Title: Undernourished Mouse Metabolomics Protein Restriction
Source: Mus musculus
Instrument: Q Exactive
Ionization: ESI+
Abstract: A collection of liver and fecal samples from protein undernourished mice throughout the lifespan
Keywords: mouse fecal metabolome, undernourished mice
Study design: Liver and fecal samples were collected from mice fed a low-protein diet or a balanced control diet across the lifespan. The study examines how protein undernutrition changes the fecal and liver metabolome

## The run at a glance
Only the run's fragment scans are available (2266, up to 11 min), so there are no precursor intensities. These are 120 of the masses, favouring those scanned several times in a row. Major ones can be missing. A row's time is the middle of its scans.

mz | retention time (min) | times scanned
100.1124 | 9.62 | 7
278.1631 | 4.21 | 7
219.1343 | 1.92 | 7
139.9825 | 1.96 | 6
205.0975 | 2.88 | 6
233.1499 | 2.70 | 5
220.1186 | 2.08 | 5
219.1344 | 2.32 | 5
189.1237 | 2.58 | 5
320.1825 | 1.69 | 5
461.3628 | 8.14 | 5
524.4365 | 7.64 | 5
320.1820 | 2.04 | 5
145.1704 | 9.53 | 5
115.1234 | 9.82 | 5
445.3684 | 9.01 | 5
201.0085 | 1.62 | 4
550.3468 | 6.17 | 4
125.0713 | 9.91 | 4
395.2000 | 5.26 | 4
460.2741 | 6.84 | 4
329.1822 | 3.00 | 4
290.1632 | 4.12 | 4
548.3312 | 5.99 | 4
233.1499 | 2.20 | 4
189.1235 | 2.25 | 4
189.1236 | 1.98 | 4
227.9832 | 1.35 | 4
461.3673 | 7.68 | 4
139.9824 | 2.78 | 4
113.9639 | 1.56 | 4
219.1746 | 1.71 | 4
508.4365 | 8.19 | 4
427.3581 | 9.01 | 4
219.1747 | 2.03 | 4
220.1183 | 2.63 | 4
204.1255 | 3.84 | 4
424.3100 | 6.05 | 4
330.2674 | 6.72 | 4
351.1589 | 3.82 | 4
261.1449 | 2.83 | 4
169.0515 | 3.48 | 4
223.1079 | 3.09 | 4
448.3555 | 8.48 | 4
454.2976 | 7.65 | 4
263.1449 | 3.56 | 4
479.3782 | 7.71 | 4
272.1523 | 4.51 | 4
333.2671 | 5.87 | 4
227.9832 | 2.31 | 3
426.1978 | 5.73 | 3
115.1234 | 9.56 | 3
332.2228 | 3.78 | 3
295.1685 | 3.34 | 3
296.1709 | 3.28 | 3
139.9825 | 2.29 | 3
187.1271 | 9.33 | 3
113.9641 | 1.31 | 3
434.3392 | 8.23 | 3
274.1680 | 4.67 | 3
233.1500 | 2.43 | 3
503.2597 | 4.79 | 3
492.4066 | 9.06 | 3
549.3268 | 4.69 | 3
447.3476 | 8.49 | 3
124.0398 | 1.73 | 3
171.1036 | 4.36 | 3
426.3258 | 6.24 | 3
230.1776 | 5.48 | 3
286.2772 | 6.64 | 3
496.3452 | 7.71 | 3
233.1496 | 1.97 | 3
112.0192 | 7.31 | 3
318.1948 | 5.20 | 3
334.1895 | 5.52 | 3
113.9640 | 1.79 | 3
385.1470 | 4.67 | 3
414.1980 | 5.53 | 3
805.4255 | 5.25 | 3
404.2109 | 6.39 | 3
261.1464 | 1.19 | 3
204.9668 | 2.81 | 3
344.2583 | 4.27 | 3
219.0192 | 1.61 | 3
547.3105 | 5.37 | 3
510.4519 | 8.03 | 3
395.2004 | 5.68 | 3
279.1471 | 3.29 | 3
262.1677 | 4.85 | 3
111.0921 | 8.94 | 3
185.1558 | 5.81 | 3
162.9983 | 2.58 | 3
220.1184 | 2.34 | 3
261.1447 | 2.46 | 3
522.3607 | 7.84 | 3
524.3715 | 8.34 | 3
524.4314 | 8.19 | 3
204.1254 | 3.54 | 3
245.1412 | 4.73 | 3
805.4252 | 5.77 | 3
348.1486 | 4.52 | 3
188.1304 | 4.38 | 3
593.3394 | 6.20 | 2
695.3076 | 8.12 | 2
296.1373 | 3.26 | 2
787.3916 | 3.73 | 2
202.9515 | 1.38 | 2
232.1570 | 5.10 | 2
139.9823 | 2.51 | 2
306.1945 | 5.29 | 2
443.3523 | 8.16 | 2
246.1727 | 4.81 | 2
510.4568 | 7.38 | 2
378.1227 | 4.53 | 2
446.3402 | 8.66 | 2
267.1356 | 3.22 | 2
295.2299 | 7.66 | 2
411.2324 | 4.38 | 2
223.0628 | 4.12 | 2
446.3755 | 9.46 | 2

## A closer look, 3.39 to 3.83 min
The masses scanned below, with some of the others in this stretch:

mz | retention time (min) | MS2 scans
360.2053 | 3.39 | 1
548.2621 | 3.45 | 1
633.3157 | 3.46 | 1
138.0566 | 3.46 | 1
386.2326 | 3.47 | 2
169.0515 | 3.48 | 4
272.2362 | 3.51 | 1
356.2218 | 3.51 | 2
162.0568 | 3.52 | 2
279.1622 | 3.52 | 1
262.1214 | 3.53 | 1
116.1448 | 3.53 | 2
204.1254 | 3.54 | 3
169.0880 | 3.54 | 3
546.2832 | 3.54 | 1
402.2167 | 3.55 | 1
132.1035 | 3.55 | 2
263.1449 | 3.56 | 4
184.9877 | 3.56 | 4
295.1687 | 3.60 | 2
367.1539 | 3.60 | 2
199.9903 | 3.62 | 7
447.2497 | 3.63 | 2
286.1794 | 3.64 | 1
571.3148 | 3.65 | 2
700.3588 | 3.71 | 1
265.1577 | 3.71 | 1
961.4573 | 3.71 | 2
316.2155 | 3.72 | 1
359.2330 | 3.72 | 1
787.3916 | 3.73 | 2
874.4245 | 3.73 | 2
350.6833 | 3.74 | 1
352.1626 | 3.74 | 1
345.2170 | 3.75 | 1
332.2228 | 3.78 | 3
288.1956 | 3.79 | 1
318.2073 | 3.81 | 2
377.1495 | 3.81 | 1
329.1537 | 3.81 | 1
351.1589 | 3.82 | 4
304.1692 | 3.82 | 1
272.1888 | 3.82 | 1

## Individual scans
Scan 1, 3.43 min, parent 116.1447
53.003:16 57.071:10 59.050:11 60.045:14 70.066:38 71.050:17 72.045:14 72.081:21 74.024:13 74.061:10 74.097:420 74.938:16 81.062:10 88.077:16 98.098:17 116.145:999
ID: C7H18N+; most likely C7H17N as [M+H]+. No structure assigned. A better scan would help confirm this.
Ranked candidates for C7H17N [M+H]+: N,N-diethylpropan-2-amine, CCN(CC)C(C)C (0.09) | CCCN(CC)CC (0.06) | other (0.85)
Assigned peaks: 72.081: C4H10N+ (C3H8 lost) | 74.097: C4H12N+ (C3H6 lost) | 116.145: C7H18N+ (precursor)

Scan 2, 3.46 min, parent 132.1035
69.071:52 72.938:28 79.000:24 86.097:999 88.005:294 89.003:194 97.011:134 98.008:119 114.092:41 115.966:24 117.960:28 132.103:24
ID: C6H14NO2+; most likely C6H13NO2 as [M+H]+. No structure assigned. Likely class: Carboxylic acids and derivatives. A better scan would help confirm this.
Ranked candidates for C6H13NO2 [M+H]+: Leucine, CC(C)CC(N)C(=O)O (0.12) | Isoleucine, CCC(C)C(N)C(=O)O (0.06) | Norleucine, CCCCC(N)C(=O)O (0.04) | other (0.78)
Assigned peaks: 69.071: C5H9+ (CH5NO2 lost) | 86.097: C5H12N+ (CH2O2 lost) | 114.092: C6H12NO+ (H2O lost) | 132.103: C6H14NO2+ (precursor)

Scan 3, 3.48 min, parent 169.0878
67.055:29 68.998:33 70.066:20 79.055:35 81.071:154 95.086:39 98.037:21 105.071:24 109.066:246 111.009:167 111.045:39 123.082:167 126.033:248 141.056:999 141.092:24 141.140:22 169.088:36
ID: C9H13O3+; most likely C9H12O3 as [M+H]+. No structure assigned. A better scan would help confirm this.
Assigned peaks: 81.071: C6H9+ (C3H4O3 lost) | 109.066: C7H9O+ (C2H4O2 lost) | 111.009: C5H3O3+ (C4H10 lost) | 123.082: C8H11O+ (CH2O2 lost) | 141.056: C7H9O3+ (C2H4 lost) | 169.088: C9H13O3+ (precursor)

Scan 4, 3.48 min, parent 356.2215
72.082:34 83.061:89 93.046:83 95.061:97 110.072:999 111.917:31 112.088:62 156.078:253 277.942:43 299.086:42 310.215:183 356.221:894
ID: C17H30N3O5+; most likely C17H29N3O5 as [M+H]+. No structure assigned. A better scan would help confirm this.
Assigned peaks: 83.061: C4H7N2+ | 93.046: C5H5N2+ | 95.061: C5H7N2+ | 110.072: C5H8N3+ | 112.088: C5H10N3+ | 156.078: C6H10N3O2+ | 310.215: C16H28N3O3+ (CH2O2 lost) | 356.221: C17H30N3O5+ (precursor)

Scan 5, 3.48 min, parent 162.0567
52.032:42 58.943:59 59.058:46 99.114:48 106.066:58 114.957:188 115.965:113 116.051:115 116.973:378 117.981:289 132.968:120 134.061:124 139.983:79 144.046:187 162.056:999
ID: C9H8NO2+; most likely C9H7NO2 as [M+H]+. No structure assigned.

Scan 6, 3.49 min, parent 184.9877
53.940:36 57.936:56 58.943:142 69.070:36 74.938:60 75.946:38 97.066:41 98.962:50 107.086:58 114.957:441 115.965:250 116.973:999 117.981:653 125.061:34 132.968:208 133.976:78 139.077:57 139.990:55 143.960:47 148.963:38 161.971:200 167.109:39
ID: Reads as inorganic or metal-containing ion.

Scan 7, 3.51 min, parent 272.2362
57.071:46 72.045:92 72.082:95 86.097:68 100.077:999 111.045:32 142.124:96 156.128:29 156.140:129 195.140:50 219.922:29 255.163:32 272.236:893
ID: Tentative composition C14H30N3O2+. A better scan would help confirm this.
Assigned peaks: 57.071: C4H9+ | 72.045: C3H6NO+ | 72.082: C4H10N+ | 86.097: C5H12N+ | 100.077: C5H10NO+ | 142.124: C8H16NO+ | 156.140: C9H18NO+ | 272.236: C14H30N3O2+ (precursor)

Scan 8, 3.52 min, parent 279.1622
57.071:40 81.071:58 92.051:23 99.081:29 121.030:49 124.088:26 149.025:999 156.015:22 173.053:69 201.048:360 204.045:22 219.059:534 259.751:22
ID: C16H23O4+; most likely C16H22O4 as [M+H]+. No structure assigned. Likely class: Benzene and substituted derivatives. A better scan would help confirm this.
Ranked candidates for C16H22O4 [M+H]+: Dibutyl phthalate, CCCCOC(=O)c1ccccc1C(=O)OCCCC (0.21) | Diisobutyl phthalate, CC(C)COC(=O)c1ccccc1C(=O)OCC(C)C (0.08) | Dibutyl terephthalate, CCCCOC(=O)c1ccc(C(=O)OCCCC)cc1 (0.03) | di-sec-butyl phthalate, CCC(C)OC(=O)c1ccccc1C(=O)OC(C)CC (0.03) | other (0.65)
Assigned peaks: 81.071: C6H9+ | 121.030: C7H5O2+ | 149.025: C8H5O3+

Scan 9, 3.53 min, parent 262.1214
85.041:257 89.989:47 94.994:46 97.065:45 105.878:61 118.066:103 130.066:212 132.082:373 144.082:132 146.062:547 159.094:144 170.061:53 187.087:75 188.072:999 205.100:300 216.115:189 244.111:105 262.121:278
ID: Tentative composition C10H20N3O3S+.
Assigned peaks: 85.041: C3H5N2O+ | 94.994: C5H3S+ | 97.065: C6H9O+ | 118.066: C8H8N+ | 130.066: C9H8N+ | 132.082: C9H10N+ | 144.082: C10H10N+ | 146.062: C9H8NO+ | 159.094: C10H11N2+ | 170.061: C3H12N3O3S+ (C7H8 lost) | 188.072: C8H14NO2S+ (C2H6N2O lost) | 205.100: C8H17N2O2S+ (C2H3NO lost) | 216.115: C9H18N3OS+ (CH2O2 lost) | 244.111: C10H18N3O2S+ (H2O lost) | 262.121: C10H20N3O3S+ (precursor)

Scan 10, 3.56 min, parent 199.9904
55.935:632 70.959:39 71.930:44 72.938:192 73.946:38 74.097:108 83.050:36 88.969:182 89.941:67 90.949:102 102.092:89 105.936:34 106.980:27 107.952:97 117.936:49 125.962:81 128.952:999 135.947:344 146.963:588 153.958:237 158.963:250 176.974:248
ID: Reads as inorganic or metal-containing ion.

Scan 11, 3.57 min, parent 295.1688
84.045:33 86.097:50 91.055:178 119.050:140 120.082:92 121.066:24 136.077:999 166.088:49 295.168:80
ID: Tentatively H-Tyr-Leu-OH, CC(C)CC(NC(=O)C(N)Cc1ccc(O)cc1)C(=O)O or a related isomer (C15H22N2O4, [M+H]+).
Ranked candidates for C15H22N2O4 [M+H]+: H-Tyr-Leu-OH, CC(C)CC(NC(=O)C(N)Cc1ccc(O)cc1)C(=O)O (0.09) | H-Tyr-Ile-OH, CCC(C)C(NC(=O)C(N)Cc1ccc(O)cc1)C(=O)O (0.03) | other (0.88)
Assigned peaks: 86.097: C5H12N+ | 91.055: C7H7+ | 119.050: C8H7O+ | 120.082: C8H10N+ | 136.077: C8H10NO+ | 166.088: C9H12NO2+ | 295.168: C15H23N2O4+ (precursor)

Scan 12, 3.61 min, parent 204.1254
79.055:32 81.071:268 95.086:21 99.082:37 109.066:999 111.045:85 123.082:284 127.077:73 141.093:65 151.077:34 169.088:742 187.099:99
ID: Tentative composition C9H18NO4+. A better scan would help confirm this.
Assigned peaks: 81.071: C6H9+ | 109.066: C7H9O+ | 111.045: C6H7O2+ | 123.082: C8H11O+ | 127.077: C7H11O2+ (C2H7NO2 lost) | 141.093: C8H13O2+ (CH5NO2 lost) | 169.088: C9H13O3+ (H2O + NH3 lost) | 187.099: C9H15O4+ (NH3 lost)

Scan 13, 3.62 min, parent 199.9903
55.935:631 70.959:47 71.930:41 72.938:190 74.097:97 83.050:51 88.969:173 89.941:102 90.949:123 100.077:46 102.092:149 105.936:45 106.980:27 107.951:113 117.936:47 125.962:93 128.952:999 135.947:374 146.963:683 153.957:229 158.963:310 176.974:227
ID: Reads as inorganic or metal-containing ion.

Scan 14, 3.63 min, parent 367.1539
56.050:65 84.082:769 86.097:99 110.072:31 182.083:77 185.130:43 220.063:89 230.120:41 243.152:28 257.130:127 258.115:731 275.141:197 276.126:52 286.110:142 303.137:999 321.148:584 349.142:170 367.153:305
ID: C17H23N2O7+; most likely C17H22N2O7 as [M+H]+. No structure assigned. A better scan would help confirm this.
Assigned peaks: 56.050: C3H6N+ | 84.082: C5H10N+ | 86.097: C5H12N+ | 182.083: C9H12NO3+ | 185.130: C9H17N2O2+ | 220.063: C11H10NO4+ | 230.120: C14H16NO2+ | 257.130: C15H17N2O2+ | 258.115: C15H16NO3+ | 275.141: C15H19N2O3+ (C2H4O4 lost) | 276.126: C15H18NO4+ (C2H5NO3 lost) | 286.110: C16H16NO4+ | 303.137: C16H19N2O4+ (CH2O2 + H2O lost) | 321.148: C16H21N2O5+ (CH2O2 lost) | 349.142: C17H21N2O6+ (H2O lost) | 367.153: C17H23N2O7+ (precursor)

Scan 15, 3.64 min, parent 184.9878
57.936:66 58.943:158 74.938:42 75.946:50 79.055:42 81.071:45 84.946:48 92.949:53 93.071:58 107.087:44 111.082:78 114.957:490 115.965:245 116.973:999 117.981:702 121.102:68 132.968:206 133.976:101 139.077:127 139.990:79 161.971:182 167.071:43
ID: Reads as inorganic or metal-containing ion.

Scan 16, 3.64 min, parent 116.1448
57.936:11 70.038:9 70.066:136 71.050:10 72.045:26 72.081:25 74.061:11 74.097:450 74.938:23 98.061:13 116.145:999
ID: C7H18N+; most likely C7H17N as [M+H]+. No structure assigned.
Assigned peaks: 72.081: C4H10N+ (C3H8 lost) | 74.097: C4H12N+ (C3H6 lost) | 116.145: C7H18N+ (precursor)

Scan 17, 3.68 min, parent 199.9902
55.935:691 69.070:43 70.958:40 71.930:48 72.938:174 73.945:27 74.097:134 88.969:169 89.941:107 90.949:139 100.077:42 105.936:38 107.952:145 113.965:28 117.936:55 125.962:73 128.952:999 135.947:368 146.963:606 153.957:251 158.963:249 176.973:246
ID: Reads as inorganic or metal-containing ion.

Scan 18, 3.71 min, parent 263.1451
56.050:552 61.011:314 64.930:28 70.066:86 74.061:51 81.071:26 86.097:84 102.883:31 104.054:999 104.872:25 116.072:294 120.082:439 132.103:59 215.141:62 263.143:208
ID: C11H23N2O3S+; most likely C11H22N2O3S as [M+H]+. No structure assigned. A better scan would help confirm this.
Assigned peaks: 56.050: C3H6N+ | 61.011: C2H5S+ | 70.066: C4H8N+ | 74.061: C3H8NO+ | 86.097: C5H12N+ | 104.054: C4H10NS+ | 116.072: C5H10NO2+ | 120.082: C8H10N+ | 132.103: C6H14NO2+ | 215.141: C10H19N2O3+ (CH4S lost) | 263.143: C11H23N2O3S+ (precursor)

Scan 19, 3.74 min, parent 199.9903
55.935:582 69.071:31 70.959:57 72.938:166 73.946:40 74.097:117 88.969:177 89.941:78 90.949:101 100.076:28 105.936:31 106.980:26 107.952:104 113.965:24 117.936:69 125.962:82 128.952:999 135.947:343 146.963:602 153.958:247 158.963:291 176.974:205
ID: Reads as inorganic or metal-containing ion.

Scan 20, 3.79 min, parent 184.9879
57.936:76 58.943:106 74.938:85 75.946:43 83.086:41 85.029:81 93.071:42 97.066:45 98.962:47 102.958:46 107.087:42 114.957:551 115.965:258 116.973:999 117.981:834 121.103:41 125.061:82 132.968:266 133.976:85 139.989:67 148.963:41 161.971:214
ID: Reads as inorganic or metal-containing ion.

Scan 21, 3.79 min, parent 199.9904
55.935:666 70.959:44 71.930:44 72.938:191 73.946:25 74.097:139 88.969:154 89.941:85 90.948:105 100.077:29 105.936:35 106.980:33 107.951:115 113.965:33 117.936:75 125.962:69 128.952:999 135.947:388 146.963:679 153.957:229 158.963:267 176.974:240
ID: Reads as inorganic or metal-containing ion.

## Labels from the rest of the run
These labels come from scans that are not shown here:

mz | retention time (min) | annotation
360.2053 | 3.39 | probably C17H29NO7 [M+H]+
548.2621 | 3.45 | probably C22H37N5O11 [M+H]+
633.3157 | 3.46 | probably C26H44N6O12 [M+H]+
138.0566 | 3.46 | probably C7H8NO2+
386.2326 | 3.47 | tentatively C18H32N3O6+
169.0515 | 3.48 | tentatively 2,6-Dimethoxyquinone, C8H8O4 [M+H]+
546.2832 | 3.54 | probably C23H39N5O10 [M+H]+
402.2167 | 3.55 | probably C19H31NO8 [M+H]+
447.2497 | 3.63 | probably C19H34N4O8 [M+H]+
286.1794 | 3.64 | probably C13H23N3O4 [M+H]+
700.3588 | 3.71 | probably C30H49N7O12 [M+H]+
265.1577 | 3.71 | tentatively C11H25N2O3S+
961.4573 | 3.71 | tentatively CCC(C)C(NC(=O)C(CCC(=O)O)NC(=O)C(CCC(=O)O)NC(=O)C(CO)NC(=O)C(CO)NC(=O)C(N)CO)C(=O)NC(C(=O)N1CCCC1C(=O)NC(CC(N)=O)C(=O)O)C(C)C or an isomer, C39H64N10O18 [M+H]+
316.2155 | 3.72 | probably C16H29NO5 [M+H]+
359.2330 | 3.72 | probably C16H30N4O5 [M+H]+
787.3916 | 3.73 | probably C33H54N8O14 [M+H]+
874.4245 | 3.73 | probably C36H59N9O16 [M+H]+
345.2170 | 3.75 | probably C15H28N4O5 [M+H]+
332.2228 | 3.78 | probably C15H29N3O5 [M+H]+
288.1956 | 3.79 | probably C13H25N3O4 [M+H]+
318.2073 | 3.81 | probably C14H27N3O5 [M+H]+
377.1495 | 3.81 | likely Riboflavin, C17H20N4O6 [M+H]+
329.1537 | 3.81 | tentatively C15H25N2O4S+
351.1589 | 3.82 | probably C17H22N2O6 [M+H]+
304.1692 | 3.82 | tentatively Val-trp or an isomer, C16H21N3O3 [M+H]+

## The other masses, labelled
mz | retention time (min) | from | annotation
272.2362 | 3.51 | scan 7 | tentatively C14H30N3O2+
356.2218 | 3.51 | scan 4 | probably C17H29N3O5 [M+H]+
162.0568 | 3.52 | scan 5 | probably C9H7NO2 [M+H]+
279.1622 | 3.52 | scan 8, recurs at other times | probably C16H22O4 [M+H]+ (perhaps background, or a peak's tail)
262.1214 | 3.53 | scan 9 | tentatively C10H20N3O3S+
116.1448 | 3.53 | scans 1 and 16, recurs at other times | probably C7H17N [M+H]+ (perhaps background, or a peak's tail)
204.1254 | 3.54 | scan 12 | tentatively C9H18NO4+
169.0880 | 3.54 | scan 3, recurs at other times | probably C9H12O3 [M+H]+ (perhaps background, or a peak's tail)
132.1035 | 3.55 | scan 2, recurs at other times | probably C6H13NO2 [M+H]+ (perhaps background, or a peak's tail)
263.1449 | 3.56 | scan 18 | probably C11H22N2O3S [M+H]+
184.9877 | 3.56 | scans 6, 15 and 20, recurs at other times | probably an inorganic or metal-containing ion (perhaps background, or a peak's tail)
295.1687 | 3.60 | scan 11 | tentatively H-Tyr-Leu-OH or an isomer, C15H22N2O4 [M+H]+
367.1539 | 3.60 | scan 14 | probably C17H22N2O7 [M+H]+
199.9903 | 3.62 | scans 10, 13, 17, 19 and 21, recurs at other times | probably an inorganic or metal-containing ion (perhaps background, or a peak's tail)
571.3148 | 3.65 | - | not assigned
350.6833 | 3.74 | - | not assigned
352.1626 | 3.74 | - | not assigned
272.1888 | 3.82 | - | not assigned